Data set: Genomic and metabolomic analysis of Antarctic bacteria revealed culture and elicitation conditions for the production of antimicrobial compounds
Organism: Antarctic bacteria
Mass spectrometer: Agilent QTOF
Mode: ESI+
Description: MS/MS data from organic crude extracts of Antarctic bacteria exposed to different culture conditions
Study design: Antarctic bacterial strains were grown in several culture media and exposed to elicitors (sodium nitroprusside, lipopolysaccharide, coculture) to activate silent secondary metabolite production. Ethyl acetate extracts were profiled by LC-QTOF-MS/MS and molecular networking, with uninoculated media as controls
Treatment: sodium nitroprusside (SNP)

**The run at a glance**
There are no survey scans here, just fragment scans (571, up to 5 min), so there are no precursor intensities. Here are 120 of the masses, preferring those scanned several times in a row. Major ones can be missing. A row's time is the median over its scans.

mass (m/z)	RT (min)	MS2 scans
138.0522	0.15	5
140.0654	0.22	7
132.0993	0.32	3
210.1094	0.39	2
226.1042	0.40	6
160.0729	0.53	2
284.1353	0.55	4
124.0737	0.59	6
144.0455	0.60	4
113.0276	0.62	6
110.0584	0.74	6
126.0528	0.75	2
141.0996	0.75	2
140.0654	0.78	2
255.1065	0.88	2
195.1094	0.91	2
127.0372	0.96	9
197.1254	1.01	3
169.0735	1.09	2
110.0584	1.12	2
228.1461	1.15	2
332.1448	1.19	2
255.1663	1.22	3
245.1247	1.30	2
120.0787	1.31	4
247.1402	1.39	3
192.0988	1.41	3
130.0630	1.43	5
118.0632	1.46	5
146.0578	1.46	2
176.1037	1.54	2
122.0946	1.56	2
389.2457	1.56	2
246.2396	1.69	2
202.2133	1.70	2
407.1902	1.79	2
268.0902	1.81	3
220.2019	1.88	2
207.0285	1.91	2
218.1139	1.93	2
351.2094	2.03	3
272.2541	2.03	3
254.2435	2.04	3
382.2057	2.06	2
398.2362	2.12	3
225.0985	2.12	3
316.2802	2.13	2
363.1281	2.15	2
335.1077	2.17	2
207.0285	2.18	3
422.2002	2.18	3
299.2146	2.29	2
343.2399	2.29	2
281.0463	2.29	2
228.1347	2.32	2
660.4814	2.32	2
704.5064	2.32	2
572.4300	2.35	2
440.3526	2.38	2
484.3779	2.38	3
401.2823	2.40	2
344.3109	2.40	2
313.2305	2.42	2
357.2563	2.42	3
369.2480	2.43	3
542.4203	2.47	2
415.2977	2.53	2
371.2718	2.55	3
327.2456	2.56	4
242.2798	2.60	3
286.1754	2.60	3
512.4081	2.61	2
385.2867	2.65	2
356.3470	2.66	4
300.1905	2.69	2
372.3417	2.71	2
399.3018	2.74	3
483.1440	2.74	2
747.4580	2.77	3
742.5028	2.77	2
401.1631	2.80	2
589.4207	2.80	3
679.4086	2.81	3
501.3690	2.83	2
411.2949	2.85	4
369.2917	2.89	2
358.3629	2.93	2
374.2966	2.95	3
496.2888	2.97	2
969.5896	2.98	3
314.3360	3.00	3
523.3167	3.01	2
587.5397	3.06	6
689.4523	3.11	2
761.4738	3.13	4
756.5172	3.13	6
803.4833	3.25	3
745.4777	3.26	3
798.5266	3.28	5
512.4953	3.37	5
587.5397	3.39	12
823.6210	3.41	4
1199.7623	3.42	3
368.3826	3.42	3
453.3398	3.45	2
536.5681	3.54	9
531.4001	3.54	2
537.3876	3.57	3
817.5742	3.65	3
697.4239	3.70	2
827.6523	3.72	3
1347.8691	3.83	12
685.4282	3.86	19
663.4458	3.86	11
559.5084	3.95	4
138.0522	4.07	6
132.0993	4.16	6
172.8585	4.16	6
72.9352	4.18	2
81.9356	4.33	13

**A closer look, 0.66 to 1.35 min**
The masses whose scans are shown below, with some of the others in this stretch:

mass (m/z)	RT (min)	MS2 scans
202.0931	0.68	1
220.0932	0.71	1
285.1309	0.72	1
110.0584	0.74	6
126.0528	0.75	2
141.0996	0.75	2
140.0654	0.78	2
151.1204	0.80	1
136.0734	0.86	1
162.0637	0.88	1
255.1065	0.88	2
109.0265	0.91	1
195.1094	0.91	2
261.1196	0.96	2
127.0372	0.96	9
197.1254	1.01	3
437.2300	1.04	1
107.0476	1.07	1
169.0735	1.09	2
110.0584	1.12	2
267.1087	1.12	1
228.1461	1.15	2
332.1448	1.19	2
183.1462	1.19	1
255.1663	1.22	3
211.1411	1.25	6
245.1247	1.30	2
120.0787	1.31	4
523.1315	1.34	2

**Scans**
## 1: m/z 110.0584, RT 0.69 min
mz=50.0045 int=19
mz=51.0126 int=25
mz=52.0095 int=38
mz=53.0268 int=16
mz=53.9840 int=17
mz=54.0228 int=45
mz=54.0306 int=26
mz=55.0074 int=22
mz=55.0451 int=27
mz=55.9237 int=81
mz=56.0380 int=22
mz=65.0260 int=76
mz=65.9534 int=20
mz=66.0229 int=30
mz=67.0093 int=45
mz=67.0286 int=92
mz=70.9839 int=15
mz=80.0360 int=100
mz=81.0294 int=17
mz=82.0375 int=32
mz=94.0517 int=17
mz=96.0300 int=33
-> Tentative composition C6H8NO+. This scan alone may not settle the call. Some main peaks are unassigned, so the spectrum may be mixed.

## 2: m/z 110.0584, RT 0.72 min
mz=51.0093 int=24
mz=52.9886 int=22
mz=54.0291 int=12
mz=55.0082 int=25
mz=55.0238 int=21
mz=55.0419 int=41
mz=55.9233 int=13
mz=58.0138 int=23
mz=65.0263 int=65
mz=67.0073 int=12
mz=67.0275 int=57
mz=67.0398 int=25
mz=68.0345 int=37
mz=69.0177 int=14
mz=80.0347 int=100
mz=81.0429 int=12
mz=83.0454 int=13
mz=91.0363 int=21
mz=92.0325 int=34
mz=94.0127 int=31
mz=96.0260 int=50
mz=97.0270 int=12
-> Tentative composition C6H8NO+. This scan alone may not settle the call. Some main peaks are unassigned, so the spectrum may be mixed.

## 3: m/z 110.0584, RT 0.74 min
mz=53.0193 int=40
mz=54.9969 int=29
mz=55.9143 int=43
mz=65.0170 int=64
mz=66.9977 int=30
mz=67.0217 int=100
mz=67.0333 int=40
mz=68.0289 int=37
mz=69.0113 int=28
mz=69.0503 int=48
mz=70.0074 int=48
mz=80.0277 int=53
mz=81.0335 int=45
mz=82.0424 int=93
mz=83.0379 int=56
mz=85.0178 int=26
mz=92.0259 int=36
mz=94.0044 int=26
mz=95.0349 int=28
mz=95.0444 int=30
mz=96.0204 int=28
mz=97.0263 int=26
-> Tentative composition C6H8NO+. This scan alone may not settle the call.

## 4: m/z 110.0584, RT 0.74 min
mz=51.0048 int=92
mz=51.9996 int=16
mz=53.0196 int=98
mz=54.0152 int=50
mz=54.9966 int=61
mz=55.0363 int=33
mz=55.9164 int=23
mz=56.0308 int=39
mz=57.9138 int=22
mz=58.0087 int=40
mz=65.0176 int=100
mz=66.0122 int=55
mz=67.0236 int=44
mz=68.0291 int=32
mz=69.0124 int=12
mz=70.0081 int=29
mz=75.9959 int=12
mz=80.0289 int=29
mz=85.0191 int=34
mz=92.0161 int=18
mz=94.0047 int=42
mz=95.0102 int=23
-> Tentative composition C6H8NO+. This scan alone may not settle the call. Some main peaks are unassigned, so the spectrum may be mixed.

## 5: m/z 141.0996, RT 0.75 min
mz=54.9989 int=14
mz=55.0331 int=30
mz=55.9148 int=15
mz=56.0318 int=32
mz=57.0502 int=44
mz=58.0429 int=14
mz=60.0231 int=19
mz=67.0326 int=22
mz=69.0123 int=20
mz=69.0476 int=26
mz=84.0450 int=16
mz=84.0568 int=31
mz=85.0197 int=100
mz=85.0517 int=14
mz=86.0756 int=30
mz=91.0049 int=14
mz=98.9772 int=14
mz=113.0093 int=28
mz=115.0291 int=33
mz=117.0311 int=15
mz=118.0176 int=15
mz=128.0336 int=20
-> No confident match or formula.

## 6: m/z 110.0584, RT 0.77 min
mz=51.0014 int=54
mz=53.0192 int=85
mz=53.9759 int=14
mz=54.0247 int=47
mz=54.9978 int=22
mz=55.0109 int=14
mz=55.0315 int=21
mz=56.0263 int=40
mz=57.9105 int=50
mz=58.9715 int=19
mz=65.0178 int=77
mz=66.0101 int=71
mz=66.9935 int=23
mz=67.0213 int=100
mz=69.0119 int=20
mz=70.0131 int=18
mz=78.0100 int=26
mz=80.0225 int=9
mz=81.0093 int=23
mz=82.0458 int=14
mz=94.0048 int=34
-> Tentative composition C6H8NO+. This scan alone may not settle the call. Some main peaks are unassigned, so the spectrum may be mixed.

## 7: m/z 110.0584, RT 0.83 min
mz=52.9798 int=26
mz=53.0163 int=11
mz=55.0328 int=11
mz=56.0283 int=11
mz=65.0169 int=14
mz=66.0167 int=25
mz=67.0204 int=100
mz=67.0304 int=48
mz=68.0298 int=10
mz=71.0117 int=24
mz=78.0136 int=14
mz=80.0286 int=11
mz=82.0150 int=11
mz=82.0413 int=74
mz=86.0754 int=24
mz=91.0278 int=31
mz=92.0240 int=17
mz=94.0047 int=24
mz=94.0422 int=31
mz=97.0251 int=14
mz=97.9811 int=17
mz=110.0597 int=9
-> Tentative composition C6H8NO+. This scan alone may not settle the call. Some main peaks are unassigned, so the spectrum may be mixed.

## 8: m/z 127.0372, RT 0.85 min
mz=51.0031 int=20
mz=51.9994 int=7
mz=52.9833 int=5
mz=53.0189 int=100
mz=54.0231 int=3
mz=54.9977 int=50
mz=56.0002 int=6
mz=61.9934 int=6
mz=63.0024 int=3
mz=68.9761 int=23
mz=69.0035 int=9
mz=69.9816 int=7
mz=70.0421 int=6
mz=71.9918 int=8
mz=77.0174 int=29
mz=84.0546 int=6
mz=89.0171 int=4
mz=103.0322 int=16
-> Tentative composition C6H7O3+. This scan alone may not settle the call. Some main peaks are unassigned, so the spectrum may be mixed.

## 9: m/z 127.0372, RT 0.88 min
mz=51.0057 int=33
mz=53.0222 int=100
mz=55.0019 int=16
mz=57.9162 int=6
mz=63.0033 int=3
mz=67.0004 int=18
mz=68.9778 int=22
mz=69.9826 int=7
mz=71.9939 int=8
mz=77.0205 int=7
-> Tentative composition C6H7O3+. This scan alone may not settle the call.

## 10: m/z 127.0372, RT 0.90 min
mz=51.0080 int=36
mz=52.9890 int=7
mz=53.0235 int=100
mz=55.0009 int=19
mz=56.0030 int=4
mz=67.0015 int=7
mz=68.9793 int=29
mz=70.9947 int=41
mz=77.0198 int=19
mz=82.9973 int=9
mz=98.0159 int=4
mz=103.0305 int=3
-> Tentative composition C6H7O3+. This scan alone may not settle the call.

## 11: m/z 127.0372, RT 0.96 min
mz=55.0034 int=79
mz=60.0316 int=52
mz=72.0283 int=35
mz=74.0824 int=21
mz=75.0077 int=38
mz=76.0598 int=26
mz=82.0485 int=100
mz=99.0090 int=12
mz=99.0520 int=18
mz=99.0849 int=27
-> Tentative composition C6H7O3+. This scan alone may not settle the call.

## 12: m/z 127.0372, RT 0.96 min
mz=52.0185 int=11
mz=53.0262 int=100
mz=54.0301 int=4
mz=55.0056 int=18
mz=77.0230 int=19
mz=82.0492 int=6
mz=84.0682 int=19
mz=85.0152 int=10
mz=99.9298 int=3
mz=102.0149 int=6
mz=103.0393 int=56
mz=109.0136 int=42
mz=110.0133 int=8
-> Tentative composition C6H7O3+. This scan alone may not settle the call.

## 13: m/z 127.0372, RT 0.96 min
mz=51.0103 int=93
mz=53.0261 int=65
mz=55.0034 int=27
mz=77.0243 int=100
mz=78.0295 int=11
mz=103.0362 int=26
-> Tentative composition C6H7O3+. This scan alone may not settle the call. Some main peaks are unassigned, so the spectrum may be mixed.

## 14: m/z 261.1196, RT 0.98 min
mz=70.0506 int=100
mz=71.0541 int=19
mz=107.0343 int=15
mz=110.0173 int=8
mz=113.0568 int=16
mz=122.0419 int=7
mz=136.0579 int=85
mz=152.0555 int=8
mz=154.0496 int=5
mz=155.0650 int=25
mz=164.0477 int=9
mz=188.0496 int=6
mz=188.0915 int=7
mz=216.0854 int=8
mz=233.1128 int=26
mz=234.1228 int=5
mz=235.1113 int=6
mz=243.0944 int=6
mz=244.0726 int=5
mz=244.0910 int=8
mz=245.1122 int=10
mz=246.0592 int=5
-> Tentative composition C14H17N2O3+. This scan alone may not settle the call.

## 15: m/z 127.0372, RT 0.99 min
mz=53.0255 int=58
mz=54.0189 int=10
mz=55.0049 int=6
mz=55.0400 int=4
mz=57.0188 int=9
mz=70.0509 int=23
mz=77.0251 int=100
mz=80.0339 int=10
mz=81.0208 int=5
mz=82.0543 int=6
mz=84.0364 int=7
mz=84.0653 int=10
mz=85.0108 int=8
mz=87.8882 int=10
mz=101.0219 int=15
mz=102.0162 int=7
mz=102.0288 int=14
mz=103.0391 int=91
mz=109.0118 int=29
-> Tentative composition C6H7O3+. This scan alone may not settle the call.

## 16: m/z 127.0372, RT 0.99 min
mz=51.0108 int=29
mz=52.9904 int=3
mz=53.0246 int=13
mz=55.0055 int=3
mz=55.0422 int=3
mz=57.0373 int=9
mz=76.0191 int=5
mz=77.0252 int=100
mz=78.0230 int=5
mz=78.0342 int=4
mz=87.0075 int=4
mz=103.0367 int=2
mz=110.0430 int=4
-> Tentative composition C6H7O3+. This scan alone may not settle the call. Some main peaks are unassigned, so the spectrum may be mixed.

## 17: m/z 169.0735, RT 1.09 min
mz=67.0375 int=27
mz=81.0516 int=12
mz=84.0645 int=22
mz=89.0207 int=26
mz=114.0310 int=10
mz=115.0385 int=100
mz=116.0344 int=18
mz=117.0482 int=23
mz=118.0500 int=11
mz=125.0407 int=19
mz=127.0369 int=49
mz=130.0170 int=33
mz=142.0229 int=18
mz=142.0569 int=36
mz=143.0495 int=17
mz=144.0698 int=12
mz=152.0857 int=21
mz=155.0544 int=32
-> Composition C11H9N2+; not identified further. This scan alone may not settle the call.

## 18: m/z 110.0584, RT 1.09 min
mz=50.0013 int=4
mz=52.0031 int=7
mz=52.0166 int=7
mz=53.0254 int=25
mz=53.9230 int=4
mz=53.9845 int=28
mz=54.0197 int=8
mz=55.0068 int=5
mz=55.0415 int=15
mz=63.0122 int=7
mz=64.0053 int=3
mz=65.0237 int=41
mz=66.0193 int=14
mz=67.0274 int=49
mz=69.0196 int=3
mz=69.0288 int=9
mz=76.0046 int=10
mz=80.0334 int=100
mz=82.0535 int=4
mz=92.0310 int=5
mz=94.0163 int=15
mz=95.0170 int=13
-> Composition C6H8NO+; not identified further. This scan alone may not settle the call. Some main peaks are unassigned, so the spectrum may be mixed.

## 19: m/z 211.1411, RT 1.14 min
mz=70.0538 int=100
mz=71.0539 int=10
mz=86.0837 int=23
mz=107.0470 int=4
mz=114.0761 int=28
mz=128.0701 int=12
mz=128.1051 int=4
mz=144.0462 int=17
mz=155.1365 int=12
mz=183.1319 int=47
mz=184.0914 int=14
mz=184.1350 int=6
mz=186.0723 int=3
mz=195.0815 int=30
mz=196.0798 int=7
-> Tentative composition C11H19N2O2+. This scan alone may not settle the call.

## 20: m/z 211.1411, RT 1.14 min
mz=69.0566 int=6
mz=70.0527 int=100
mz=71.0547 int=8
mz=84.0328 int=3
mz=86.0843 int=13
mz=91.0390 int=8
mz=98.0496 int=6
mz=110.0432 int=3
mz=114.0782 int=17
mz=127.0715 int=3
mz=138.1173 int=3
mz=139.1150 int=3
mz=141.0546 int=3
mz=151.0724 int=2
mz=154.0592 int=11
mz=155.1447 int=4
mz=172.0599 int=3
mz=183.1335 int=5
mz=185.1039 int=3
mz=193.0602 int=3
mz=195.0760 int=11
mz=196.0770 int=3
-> Ion C11H19N2O2+, likely [M+H]+ of C11H18N2O2; structure open. This scan alone may not settle the call.

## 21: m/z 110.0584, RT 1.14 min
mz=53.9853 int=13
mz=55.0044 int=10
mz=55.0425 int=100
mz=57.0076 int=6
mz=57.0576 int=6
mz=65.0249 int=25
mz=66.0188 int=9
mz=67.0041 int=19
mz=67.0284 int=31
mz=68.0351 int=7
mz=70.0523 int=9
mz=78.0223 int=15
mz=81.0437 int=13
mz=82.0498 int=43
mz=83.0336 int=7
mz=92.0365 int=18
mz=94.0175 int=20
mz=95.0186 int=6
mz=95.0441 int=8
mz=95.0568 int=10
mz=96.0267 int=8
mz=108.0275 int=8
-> Composition C6H8NO+; not identified further. This scan alone may not settle the call.

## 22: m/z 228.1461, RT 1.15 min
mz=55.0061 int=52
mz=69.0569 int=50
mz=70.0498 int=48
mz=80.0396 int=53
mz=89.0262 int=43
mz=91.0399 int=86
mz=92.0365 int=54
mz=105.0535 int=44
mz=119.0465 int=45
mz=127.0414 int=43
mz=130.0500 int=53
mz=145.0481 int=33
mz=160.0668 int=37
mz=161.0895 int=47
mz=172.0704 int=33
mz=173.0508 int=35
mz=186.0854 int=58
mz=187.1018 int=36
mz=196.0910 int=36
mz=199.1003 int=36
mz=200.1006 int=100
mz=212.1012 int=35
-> Unknown.

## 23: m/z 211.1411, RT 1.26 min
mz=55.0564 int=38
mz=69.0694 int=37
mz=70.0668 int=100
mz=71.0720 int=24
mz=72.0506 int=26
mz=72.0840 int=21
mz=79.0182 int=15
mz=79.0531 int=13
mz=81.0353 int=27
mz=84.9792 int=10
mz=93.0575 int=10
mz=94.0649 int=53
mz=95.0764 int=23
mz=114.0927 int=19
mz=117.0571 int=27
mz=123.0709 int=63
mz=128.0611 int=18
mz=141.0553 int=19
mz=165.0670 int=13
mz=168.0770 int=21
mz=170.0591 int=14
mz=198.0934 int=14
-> Composition C11H19N2O2+; not identified further. This scan alone may not settle the call. Some main peaks are unassigned, so the spectrum may be mixed.

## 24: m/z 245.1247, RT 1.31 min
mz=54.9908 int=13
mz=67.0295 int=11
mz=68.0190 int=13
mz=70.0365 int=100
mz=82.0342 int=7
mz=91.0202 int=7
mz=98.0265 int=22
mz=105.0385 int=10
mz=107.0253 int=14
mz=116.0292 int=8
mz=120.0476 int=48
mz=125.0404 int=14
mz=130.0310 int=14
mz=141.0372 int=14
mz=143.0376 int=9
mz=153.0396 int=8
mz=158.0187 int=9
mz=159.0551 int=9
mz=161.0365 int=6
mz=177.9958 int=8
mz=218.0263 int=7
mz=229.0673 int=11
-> Tentative composition C12H18N2NaO2+. Another ion of the same compound would help confirm this. Some main peaks are unassigned, so the spectrum may be mixed.

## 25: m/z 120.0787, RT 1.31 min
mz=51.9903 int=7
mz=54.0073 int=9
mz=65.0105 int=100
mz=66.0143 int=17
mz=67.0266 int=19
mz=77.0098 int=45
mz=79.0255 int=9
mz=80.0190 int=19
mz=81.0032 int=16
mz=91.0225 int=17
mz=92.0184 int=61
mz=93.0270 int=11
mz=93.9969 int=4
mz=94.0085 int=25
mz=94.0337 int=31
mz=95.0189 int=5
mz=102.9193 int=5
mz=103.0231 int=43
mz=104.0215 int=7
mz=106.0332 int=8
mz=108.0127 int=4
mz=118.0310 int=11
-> Tentative composition C6H11NNa+. Another ion of the same compound would help confirm this. Some main peaks are unassigned, so the spectrum may be mixed.

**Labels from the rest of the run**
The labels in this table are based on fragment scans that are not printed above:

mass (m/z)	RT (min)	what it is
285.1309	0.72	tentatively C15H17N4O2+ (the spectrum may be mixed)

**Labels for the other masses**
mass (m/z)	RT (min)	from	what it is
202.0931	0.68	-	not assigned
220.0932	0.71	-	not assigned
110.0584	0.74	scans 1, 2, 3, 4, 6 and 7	tentatively C6H8NO+ (the spectrum may be mixed)
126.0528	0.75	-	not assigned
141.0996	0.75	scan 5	not assigned
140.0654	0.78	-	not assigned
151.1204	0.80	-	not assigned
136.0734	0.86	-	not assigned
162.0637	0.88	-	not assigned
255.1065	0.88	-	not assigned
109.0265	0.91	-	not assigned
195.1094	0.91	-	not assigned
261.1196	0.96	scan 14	tentatively C14H17N2O3+
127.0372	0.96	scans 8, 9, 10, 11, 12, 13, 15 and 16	tentatively C6H7O3+ (the spectrum may be mixed)
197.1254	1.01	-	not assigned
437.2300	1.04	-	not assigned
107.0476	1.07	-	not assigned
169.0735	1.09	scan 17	probably C11H9N2+
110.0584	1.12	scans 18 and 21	probably C6H8NO+ (the spectrum may be mixed)
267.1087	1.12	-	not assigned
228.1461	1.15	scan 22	not assigned
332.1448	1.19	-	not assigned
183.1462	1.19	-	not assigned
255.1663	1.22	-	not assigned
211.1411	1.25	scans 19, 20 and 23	probably C11H18N2O2 [M+H]+
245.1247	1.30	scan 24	tentatively C12H18N2NaO2+ (the spectrum may be mixed)
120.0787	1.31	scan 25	tentatively C6H11NNa+ (the spectrum may be mixed)
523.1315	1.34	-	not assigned